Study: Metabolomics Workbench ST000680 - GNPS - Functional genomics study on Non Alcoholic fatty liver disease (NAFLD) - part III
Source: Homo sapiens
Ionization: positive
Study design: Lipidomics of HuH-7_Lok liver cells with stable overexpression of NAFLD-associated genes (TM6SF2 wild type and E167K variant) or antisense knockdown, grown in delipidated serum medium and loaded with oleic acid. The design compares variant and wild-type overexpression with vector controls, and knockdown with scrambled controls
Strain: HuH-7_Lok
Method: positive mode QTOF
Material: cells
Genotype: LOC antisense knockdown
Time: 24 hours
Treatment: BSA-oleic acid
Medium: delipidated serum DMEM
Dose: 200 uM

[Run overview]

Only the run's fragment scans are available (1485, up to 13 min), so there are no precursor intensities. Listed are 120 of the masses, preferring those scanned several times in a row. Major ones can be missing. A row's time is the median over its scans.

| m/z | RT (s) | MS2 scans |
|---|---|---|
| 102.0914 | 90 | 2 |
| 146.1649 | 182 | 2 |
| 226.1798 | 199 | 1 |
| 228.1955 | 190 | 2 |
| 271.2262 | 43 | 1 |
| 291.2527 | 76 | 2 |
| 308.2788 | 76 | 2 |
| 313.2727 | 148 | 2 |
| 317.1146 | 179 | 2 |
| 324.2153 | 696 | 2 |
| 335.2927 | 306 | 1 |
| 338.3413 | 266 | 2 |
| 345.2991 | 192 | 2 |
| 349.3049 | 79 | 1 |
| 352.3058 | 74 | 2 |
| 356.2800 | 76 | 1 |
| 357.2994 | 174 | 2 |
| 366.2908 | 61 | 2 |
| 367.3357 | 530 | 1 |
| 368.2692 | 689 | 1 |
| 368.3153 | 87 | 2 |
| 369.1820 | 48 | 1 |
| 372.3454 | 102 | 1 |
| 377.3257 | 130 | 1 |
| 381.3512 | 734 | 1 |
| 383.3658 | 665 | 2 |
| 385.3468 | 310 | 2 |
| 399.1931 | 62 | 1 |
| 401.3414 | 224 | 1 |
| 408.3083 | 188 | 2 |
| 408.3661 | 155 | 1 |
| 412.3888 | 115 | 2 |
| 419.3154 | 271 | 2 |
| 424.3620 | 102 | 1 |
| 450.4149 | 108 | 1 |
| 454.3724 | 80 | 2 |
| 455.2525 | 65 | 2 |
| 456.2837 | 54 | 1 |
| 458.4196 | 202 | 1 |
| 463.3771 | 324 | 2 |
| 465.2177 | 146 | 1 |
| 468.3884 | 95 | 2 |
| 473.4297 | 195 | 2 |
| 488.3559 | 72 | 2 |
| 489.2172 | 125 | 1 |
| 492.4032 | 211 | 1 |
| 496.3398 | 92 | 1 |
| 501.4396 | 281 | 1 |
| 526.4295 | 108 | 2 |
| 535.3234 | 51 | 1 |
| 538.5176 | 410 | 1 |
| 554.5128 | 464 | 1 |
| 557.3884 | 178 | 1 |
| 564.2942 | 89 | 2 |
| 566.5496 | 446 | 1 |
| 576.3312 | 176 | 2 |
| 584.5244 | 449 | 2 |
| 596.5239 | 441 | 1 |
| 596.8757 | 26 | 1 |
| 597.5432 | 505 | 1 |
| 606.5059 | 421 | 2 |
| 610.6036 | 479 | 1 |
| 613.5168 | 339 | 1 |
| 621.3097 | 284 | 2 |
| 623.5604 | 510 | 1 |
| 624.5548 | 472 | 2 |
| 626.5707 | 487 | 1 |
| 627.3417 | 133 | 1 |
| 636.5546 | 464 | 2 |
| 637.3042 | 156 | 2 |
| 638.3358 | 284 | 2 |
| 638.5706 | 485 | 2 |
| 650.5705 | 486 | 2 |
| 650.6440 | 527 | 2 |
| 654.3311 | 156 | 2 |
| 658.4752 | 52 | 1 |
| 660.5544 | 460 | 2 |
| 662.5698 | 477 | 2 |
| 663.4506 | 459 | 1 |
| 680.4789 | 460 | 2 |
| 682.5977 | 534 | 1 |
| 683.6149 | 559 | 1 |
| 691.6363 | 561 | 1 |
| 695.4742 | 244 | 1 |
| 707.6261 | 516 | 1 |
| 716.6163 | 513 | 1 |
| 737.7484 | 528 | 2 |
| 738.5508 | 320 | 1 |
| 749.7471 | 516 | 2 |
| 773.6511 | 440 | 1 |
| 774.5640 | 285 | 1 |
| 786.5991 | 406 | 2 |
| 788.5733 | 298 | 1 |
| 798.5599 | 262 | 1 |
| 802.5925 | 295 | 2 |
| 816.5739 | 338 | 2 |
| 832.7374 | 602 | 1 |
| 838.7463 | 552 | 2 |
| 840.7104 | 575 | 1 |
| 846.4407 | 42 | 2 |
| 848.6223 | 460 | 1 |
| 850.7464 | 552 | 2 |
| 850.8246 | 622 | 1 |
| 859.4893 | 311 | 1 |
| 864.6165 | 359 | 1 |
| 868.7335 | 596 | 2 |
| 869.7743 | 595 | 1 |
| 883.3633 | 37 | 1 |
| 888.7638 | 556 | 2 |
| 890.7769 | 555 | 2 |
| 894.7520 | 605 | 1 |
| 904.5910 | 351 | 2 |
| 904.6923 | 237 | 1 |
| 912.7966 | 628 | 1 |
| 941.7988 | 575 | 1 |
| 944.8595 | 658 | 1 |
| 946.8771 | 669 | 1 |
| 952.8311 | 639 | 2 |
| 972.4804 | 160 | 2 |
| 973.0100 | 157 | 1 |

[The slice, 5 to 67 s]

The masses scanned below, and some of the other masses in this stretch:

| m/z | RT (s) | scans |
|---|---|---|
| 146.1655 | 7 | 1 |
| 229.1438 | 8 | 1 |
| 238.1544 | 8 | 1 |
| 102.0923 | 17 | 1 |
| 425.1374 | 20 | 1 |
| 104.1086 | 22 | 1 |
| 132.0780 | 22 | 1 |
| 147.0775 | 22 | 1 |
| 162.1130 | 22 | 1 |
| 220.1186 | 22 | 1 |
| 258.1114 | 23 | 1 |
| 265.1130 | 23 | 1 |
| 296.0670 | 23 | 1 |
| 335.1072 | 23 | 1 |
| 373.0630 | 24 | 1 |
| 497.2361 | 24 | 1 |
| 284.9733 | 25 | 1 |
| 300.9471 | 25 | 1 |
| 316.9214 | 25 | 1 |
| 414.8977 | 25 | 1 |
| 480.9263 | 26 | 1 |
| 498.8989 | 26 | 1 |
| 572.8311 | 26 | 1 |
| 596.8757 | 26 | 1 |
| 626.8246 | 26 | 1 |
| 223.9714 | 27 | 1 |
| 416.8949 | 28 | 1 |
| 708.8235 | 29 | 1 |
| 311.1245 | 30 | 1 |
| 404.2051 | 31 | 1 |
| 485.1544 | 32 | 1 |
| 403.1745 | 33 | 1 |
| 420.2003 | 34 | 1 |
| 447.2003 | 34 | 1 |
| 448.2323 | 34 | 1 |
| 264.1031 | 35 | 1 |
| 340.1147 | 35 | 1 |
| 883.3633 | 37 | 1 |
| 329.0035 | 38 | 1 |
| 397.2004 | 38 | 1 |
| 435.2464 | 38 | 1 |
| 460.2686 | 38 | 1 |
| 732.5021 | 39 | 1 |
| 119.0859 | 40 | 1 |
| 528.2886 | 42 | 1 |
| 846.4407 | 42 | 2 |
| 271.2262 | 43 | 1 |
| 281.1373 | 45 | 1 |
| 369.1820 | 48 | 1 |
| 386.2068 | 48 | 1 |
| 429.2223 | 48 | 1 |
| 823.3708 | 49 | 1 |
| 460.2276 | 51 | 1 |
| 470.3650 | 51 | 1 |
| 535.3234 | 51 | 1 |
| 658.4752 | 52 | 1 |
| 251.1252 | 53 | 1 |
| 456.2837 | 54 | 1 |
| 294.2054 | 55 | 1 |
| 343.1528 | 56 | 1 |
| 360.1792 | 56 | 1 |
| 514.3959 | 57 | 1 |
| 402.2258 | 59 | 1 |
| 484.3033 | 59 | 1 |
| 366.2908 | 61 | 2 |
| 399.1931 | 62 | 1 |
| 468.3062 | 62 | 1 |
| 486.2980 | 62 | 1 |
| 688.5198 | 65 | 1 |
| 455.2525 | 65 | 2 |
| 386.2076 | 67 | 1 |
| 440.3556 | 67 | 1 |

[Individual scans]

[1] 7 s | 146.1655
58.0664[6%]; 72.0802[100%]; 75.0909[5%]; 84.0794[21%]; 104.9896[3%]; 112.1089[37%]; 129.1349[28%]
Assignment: [M+H]+, C7H19N3, NCCCCNCCCN, spermidine [level 2] Regioisomers cannot be ruled out by MS2. (Organic nitrogen compounds > Organonitrogen compounds).
Fragment ions:
m/z 72.0802 C4H10N+ (piece *CCCCN)
m/z 75.0909 C3H11N2+ loss of C4H9N

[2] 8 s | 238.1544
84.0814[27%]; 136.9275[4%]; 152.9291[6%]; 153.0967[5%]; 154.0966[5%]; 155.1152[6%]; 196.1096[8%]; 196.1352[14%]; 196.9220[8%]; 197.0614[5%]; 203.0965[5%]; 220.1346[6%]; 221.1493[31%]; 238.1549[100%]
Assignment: Best ion formula, uncertain: C12H20N3O2+. Another ion of the same compound would help confirm this.

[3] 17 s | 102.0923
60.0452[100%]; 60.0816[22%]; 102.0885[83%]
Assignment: Mass differences fit C2H2O to 60.0816, C3H6 to 60.0452. By mass alone: 60.0816 C3H10N+, 60.0452 C2H6NO+. Formula: undetermined. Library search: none.

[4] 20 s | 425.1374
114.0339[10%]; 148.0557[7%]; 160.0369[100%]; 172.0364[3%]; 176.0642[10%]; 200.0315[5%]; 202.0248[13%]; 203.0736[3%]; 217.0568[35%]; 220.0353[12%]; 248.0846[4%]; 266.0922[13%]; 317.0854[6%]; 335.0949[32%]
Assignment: Tentatively Furbucillin, CC(C)CC(OC(=O)c1ccco1)C(=O)NC1C(=O)N2C1SC(C)(C)C2C(=O)O or a related isomer (C19H24N2O7S, [M+H]+).
Fragment ions:
m/z 217.0568 C8H11NO6+•
m/z 220.0353 C11H8O5+•
m/z 317.0854 C17H17O4S+
m/z 335.0949 C17H19O5S+ loss of C2H6N2O2

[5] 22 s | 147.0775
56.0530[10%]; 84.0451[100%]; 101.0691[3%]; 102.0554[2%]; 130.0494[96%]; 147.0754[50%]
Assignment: By mass alone: 130.0494 C5H8NO3+, 84.0451 C4H6NO+. Formula: undetermined. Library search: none.

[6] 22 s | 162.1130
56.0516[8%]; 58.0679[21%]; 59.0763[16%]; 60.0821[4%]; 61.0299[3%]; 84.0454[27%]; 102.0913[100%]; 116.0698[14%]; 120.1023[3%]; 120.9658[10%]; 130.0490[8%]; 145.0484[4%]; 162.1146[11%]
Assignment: Ion formula C7H16NO3+; adduct and structure open.
Fragment ions:
m/z 102.0913 C5H12NO+ loss of C2H4O2
m/z 116.0698 C5H10NO2+ loss of C2H6O

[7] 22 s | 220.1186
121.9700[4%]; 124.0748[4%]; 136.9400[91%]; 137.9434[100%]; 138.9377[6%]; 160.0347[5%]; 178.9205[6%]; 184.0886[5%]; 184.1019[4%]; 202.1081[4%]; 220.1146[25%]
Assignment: Ion formula C9H18NO5+; adduct and structure open. Much of the strong signal is not assigned to this ion.

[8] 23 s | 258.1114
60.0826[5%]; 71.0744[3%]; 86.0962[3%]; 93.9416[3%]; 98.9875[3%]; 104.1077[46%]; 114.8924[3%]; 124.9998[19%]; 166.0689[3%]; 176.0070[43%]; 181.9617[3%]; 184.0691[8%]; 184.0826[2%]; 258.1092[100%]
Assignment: Ion formula C8H21NO6P+; adduct and structure open.
Fragment ions:
m/z 86.0962 C5H12N+
m/z 104.1077 C5H14NO+
m/z 124.9998 C2H6O4P+
m/z 258.1092 C8H21NO6P+ (precursor)

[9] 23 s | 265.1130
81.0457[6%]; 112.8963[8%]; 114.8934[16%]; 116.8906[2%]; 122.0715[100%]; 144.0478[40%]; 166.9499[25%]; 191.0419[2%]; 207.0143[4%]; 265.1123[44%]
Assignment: Ion formula C12H17N4OS+; adduct and structure open.
Fragment ions:
m/z 122.0715 C6H8N3+
m/z 144.0478 C6H10NOS+
m/z 265.1123 C12H17N4OS+ (precursor)

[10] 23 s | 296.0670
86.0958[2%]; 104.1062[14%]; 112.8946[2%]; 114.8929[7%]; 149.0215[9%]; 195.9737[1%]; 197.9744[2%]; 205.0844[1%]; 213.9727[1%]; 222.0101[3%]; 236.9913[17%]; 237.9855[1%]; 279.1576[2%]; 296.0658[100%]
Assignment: By mass alone: 86.0958 C5H12N+. Formula: undetermined. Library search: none.

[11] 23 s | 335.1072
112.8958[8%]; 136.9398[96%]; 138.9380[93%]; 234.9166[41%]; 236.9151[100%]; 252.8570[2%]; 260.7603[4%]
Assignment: Best ion formula, uncertain: C16H19N2O4S+. Much of the strong signal is not assigned to this ion.

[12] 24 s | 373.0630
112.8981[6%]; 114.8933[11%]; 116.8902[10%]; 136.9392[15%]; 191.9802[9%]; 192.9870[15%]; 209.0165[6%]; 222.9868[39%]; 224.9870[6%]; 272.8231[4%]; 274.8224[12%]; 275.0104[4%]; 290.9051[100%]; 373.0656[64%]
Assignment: Likely inorganic or metal-containing ion.

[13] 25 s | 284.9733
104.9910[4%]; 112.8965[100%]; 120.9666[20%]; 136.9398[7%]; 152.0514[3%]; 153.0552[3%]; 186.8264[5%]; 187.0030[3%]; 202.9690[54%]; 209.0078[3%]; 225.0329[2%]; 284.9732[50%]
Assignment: Likely inorganic or metal-containing ion.

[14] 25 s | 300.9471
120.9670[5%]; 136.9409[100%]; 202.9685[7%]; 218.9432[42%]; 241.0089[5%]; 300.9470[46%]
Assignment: Likely inorganic or metal-containing ion.

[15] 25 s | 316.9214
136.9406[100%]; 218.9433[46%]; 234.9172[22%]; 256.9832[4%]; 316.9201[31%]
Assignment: Reads as salt cluster ion (C4H9O8PNaK2+).

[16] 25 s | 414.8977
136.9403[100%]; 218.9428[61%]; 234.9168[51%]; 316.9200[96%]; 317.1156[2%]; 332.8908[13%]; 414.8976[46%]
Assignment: Likely inorganic or metal-containing ion.

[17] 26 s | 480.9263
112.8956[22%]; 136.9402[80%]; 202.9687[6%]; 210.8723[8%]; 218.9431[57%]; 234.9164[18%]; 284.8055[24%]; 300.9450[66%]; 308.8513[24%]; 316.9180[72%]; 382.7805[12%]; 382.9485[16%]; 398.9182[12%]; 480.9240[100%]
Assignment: Likely inorganic or metal-containing ion.

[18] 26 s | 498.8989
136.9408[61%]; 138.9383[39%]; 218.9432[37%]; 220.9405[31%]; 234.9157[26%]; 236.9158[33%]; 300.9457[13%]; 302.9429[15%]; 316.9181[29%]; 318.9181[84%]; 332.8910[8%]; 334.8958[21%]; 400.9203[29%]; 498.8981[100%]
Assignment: Likely salt cluster ion.

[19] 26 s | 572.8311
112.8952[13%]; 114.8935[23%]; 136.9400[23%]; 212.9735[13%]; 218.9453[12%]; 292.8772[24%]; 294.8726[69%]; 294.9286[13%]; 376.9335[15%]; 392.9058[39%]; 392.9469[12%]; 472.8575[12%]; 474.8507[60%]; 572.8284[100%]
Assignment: Likely inorganic or metal-containing ion.

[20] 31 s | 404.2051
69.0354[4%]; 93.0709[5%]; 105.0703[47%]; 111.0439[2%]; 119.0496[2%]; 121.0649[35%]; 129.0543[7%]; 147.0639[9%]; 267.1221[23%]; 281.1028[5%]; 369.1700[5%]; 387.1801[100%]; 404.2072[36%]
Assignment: C22H30NO6+; most likely C22H26O6 as [M+NH4]+. No structure assigned.
Fragment ions:
m/z 105.0703 C8H9+
m/z 121.0649 C8H9O+
m/z 129.0543 C6H9O3+
m/z 267.1221 C14H19O5+
m/z 281.1028 C14H17O6+
m/z 369.1700 C22H25O5+ loss of H2O + NH3
m/z 387.1801 C22H27O6+ loss of NH3
m/z 404.2072 C22H30NO6+ (precursor)
Structure candidates for C22H26O6 [M+NH4]+, most likely first:
Cc1ccc(C2OC3COC(c4ccc(C)cc4)OC3C(C(O)CO)O2)cc1: 47%
Cc1cccc(C2OC3COC(c4cccc(C)c4)OC3C(C(O)CO)O2)c1: 6%
Cc1ccccc1C1OC2COC(c3ccccc3C)OC2C(C(O)CO)O1: 5%
Cc1ccc(C2OCC(C3OC(c4ccc(C)cc4)OC3C(O)CO)O2)cc1: 4%
other: 38%

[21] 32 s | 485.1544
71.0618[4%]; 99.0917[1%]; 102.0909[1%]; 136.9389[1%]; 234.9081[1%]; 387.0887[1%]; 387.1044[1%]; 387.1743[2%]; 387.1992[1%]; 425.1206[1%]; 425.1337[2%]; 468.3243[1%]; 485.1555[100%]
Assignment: Mass differences fit C2H4O2 to 425.1337. By mass alone: 99.0917 C5H11N2+. Formula: undetermined. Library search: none.

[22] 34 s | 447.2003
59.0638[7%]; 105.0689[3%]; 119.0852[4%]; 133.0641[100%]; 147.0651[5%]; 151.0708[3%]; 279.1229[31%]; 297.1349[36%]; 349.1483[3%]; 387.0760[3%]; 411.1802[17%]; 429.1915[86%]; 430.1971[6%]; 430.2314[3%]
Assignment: C24H31O8+; most likely C24H30O8 as [M+H]+. No structure assigned.
Fragment ions:
m/z 119.0852 C9H11+
m/z 133.0641 C9H9O+
m/z 147.0651 C6H11O4+
m/z 279.1229 C15H19O5+
m/z 411.1802 C24H27O6+ loss of 2 H2O
m/z 429.1915 C24H29O7+ loss of H2O

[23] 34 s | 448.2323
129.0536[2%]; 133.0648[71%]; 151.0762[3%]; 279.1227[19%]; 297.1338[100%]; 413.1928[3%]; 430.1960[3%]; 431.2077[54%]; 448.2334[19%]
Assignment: C24H34NO7+; most likely C24H30O7 as [M+NH4]+. No structure assigned.
Fragment ions:
m/z 133.0648 C9H9O+
m/z 279.1227 C15H19O5+
m/z 297.1338 C15H21O6+
m/z 431.2077 C24H31O7+ loss of NH3
m/z 448.2334 C24H34NO7+ (precursor)

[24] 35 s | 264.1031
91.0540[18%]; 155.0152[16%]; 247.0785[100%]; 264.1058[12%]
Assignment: Ion formula C14H18NO2S+; adduct and structure open.
Fragment ions:
m/z 91.0540 C7H7+
m/z 155.0152 C7H7O2S+
m/z 247.0785 C14H15O2S+ loss of NH3
m/z 264.1058 C14H18NO2S+ (precursor)

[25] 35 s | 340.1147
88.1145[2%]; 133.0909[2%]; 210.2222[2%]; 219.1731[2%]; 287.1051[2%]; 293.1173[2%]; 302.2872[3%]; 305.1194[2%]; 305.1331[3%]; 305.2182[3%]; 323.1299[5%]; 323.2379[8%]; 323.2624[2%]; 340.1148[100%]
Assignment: Formula: undetermined. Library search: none.

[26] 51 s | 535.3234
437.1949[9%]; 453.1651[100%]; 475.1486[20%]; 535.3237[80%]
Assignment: Best ion formula, uncertain: C25H52KO9+. Another ion of the same compound would help confirm this. Much of the strong signal is not assigned to this ion.

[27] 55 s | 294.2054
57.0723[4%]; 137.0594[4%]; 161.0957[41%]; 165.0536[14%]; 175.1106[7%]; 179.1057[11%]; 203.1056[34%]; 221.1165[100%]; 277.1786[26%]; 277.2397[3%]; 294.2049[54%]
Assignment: Ion formula C17H28NO3+; adduct and structure open. Class: Benzene and substituted derivatives.
Fragment ions:
m/z 161.0957 C11H13O+
m/z 165.0536 C9H9O3+
m/z 179.1057 C11H15O2+
m/z 221.1165 C13H17O3+ loss of C4H11N
m/z 277.1786 C17H25O3+ loss of NH3
m/z 294.2049 C17H28NO3+ (precursor)

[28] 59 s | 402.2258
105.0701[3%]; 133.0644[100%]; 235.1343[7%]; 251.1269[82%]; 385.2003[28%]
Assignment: Best ion formula, uncertain: C23H32NO5+.
Fragment ions:
m/z 133.0644 C9H9O+
m/z 251.1269 C14H19O4+
m/z 385.2003 C23H29O5+ loss of NH3

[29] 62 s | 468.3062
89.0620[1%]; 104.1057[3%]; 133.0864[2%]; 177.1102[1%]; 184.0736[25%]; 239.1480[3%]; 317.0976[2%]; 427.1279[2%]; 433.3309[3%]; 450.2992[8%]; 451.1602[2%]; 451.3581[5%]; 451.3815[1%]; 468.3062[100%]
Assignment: LPC 14:0, C22H46NO7P, [M+H]+; lysophosphatidylcholine by its class-specific fragments.
Fragment ions:
m/z 133.0864 C6H13O3+
m/z 184.0736 C5H15NO4P+
m/z 450.2992 C22H45NO6P+ loss of H2O
m/z 468.3062 C22H47NO7P+ (precursor)

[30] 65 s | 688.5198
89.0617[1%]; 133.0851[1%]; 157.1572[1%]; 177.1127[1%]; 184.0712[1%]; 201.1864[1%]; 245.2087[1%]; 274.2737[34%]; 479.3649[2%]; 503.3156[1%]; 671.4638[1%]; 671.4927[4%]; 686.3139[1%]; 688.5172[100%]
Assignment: Best ion formula, uncertain: C34H74NO12+. This spectrum alone may not be enough to confirm it.
Fragment ions:
m/z 274.2737 C16H36NO2+
m/z 671.4927 C34H71O12+ loss of NH3
m/z 688.5172 C34H74NO12+ (precursor)

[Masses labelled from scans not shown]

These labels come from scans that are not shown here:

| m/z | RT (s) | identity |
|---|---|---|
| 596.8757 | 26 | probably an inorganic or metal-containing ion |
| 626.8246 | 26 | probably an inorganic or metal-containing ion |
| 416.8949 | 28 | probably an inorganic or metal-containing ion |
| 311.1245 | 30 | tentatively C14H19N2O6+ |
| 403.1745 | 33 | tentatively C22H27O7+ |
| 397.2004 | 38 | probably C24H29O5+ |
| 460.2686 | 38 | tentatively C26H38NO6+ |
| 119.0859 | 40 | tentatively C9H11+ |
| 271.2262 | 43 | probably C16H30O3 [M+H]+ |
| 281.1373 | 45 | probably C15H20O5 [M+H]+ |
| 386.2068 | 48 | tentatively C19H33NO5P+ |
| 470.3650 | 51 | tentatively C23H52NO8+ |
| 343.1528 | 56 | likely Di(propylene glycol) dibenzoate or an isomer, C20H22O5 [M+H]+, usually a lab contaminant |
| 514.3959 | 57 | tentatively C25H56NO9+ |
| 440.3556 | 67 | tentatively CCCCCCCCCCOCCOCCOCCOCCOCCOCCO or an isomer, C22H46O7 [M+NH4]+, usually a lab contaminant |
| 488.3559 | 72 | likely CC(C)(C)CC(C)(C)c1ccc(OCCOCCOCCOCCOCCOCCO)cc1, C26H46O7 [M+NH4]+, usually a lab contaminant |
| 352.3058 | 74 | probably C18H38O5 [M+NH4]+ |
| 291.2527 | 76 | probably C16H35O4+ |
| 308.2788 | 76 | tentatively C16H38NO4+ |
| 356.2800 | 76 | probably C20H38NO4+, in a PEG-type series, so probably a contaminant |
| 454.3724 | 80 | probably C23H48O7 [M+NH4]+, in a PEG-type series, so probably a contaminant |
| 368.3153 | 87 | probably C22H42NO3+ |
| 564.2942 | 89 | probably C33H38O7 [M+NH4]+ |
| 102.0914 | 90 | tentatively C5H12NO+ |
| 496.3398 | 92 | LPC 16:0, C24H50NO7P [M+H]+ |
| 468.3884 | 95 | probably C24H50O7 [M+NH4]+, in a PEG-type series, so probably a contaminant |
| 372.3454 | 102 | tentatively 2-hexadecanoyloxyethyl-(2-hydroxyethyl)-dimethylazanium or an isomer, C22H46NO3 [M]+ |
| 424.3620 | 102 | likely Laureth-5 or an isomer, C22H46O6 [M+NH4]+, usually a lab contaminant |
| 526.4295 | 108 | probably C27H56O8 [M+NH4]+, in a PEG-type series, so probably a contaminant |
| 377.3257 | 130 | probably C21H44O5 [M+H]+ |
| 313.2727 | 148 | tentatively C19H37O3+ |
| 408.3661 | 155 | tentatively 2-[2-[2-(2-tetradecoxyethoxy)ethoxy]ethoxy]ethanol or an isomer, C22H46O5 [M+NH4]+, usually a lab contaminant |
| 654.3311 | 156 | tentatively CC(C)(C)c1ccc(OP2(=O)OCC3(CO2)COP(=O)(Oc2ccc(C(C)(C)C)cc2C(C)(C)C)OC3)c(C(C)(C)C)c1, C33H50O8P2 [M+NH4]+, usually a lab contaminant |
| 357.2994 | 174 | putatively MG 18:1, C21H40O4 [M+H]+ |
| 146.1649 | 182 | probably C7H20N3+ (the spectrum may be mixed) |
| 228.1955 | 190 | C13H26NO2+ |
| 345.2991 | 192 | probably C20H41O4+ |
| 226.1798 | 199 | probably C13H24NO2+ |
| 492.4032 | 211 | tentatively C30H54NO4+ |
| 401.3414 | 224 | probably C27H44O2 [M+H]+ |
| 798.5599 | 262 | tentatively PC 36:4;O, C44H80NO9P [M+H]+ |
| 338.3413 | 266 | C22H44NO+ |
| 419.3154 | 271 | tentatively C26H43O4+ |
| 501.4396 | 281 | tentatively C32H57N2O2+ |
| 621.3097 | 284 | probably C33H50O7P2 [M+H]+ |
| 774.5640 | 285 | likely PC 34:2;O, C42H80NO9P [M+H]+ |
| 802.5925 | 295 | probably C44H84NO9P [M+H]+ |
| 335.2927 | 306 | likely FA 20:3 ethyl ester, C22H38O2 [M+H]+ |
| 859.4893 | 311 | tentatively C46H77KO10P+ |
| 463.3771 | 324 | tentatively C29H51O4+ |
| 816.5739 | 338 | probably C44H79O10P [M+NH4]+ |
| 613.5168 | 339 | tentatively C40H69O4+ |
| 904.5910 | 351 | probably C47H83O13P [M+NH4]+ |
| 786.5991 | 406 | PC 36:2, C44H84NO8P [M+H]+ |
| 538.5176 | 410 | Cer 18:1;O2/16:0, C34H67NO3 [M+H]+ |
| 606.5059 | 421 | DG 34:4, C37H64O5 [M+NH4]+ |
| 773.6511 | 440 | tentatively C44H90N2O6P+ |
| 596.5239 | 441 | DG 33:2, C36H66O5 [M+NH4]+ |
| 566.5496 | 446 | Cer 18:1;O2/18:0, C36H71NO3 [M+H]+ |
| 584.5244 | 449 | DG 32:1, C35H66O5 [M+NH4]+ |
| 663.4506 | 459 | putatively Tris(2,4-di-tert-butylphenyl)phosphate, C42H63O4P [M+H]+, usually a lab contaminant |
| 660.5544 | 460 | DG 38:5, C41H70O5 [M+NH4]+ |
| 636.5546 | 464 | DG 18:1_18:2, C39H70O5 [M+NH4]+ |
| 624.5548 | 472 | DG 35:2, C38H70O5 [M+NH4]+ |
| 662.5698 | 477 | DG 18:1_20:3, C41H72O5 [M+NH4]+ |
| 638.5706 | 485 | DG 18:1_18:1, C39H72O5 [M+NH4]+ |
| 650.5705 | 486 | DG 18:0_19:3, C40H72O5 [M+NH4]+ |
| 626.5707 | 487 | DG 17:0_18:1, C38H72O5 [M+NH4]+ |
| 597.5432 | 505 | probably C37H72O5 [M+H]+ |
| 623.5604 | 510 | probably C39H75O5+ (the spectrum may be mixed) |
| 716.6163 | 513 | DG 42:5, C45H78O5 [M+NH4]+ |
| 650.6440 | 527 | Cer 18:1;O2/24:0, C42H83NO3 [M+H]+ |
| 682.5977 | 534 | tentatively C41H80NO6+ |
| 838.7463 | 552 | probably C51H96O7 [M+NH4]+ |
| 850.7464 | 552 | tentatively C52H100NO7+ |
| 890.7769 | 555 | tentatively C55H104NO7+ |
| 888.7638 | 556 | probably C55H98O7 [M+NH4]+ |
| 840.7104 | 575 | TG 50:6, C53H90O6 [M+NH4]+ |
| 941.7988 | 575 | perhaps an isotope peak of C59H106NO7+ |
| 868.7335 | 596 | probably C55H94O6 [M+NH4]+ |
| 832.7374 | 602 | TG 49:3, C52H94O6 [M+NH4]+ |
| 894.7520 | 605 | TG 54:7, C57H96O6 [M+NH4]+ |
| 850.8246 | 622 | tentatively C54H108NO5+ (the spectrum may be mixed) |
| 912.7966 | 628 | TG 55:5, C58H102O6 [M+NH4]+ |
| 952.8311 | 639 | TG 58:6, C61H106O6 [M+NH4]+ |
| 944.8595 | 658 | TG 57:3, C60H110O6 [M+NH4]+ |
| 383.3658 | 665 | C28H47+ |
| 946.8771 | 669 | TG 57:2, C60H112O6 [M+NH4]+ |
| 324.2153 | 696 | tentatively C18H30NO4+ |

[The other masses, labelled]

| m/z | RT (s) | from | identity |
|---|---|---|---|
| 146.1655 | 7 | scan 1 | putatively spermidine, C7H19N3 [M+H]+ |
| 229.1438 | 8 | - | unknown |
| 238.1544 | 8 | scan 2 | tentatively C12H20N3O2+ |
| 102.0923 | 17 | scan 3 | unknown |
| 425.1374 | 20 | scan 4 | tentatively Furbucillin or an isomer, C19H24N2O7S [M+H]+ |
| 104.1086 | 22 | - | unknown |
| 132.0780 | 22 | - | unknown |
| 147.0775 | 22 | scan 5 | unknown |
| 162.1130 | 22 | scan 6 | C7H16NO3+ |
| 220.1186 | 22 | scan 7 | probably C9H18NO5+ (the spectrum may be mixed) |
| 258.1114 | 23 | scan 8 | C8H21NO6P+ |
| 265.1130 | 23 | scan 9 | C12H17N4OS+ |
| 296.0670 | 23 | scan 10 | unknown |
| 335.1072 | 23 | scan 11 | tentatively C16H19N2O4S+ (the spectrum may be mixed) |
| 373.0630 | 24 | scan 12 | probably an inorganic or metal-containing ion |
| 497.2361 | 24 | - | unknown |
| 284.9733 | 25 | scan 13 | probably an inorganic or metal-containing ion |
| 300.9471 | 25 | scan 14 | probably an inorganic or metal-containing ion |
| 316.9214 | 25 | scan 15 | probably a salt cluster ion |
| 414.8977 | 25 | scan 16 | probably an inorganic or metal-containing ion |
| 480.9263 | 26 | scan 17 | probably an inorganic or metal-containing ion |
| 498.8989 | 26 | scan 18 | probably a salt cluster ion |
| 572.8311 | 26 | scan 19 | probably an inorganic or metal-containing ion |
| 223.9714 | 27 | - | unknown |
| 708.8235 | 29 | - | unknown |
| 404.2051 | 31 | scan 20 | probably C22H26O6 [M+NH4]+ |
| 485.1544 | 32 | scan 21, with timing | probably [M+K]+ of the molecule that gives 447.2003 (C24H30O8) |
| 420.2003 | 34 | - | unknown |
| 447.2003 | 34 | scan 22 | probably C24H30O8 [M+H]+ |
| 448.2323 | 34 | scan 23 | probably C24H30O7 [M+NH4]+ |
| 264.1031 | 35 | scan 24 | C14H18NO2S+ |
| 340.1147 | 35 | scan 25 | unknown |
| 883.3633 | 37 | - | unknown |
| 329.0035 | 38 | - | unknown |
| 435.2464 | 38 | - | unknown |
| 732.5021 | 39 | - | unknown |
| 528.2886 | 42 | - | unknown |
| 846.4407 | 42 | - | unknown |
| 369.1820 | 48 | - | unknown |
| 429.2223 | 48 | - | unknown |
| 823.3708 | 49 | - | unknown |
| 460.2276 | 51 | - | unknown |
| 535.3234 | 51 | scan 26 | tentatively C25H52KO9+ (the spectrum may be mixed) |
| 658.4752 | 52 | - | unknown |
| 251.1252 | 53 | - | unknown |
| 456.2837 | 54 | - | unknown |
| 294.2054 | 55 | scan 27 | C17H28NO3+ |
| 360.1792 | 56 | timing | probably [M+NH4]+ of the molecule that gives 343.1528 (likely Di(propylene glycol) dibenzoate or an isomer), usually a lab contaminant |
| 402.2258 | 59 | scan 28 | tentatively C23H32NO5+ |
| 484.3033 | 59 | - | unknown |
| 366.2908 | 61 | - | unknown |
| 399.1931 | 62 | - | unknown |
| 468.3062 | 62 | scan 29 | LPC 14:0, C22H46NO7P [M+H]+ |
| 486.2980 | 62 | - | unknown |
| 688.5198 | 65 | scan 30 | tentatively C34H74NO12+ |
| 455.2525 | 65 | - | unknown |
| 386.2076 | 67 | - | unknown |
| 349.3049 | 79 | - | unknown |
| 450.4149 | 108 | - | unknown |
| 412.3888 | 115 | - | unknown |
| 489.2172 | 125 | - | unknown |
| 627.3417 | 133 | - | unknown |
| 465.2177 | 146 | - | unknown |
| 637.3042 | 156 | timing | probably [M+H]+ of the molecule that gives 654.3311 (C33H50O8P2), usually a lab contaminant |
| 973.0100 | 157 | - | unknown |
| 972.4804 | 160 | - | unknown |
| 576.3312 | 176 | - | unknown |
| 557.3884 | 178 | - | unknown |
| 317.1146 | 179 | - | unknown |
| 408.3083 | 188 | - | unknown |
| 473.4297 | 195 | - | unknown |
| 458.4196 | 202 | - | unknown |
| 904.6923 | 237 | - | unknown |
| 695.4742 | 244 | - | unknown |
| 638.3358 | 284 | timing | probably [M+NH4]+ of the molecule that gives 621.3097 (C33H50O7P2) |
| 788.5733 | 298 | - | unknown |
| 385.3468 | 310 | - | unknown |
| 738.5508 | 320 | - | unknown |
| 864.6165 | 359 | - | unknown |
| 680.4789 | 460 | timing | probably [M+NH4]+ of the molecule that gives 663.4506 (putatively Tris(2,4-di-tert-butylphenyl)phosphate), usually a lab contaminant |
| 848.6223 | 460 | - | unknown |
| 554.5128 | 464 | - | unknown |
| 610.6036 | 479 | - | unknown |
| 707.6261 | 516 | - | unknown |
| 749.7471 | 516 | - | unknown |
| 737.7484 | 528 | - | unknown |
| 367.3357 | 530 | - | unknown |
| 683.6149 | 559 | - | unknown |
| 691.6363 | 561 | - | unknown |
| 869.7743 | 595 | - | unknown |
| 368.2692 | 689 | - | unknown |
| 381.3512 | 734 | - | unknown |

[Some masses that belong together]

- At 34 s, 2 masses probably come from one molecule, C24H30O8: 447.2003 [M+H]+ and 485.1544 [M+K]+.
- At 56 s, 2 masses probably come from one molecule, likely Di(propylene glycol) dibenzoate or an isomer (C20H22O5), usually a lab contaminant: 343.1528 [M+H]+ and 360.1792 [M+NH4]+.
- At 156 s, 2 masses probably come from one molecule, tentatively CC(C)(C)c1ccc(OP2(=O)OCC3(CO2)COP(=O)(Oc2ccc(C(C)(C)C)cc2C(C)(C)C)OC3)c(C(C)(C)C)c1 (C33H50O8P2), usually a lab contaminant: 654.3311 [M+NH4]+ and 637.3042 [M+H]+.
- At 284 s, 2 masses probably come from one molecule, C33H50O7P2: 621.3097 [M+H]+ and 638.3358 [M+NH4]+.
- At 459 s, 2 masses probably come from one molecule, putatively Tris(2,4-di-tert-butylphenyl)phosphate (C42H63O4P), usually a lab contaminant: 663.4506 [M+H]+ and 680.4789 [M+NH4]+.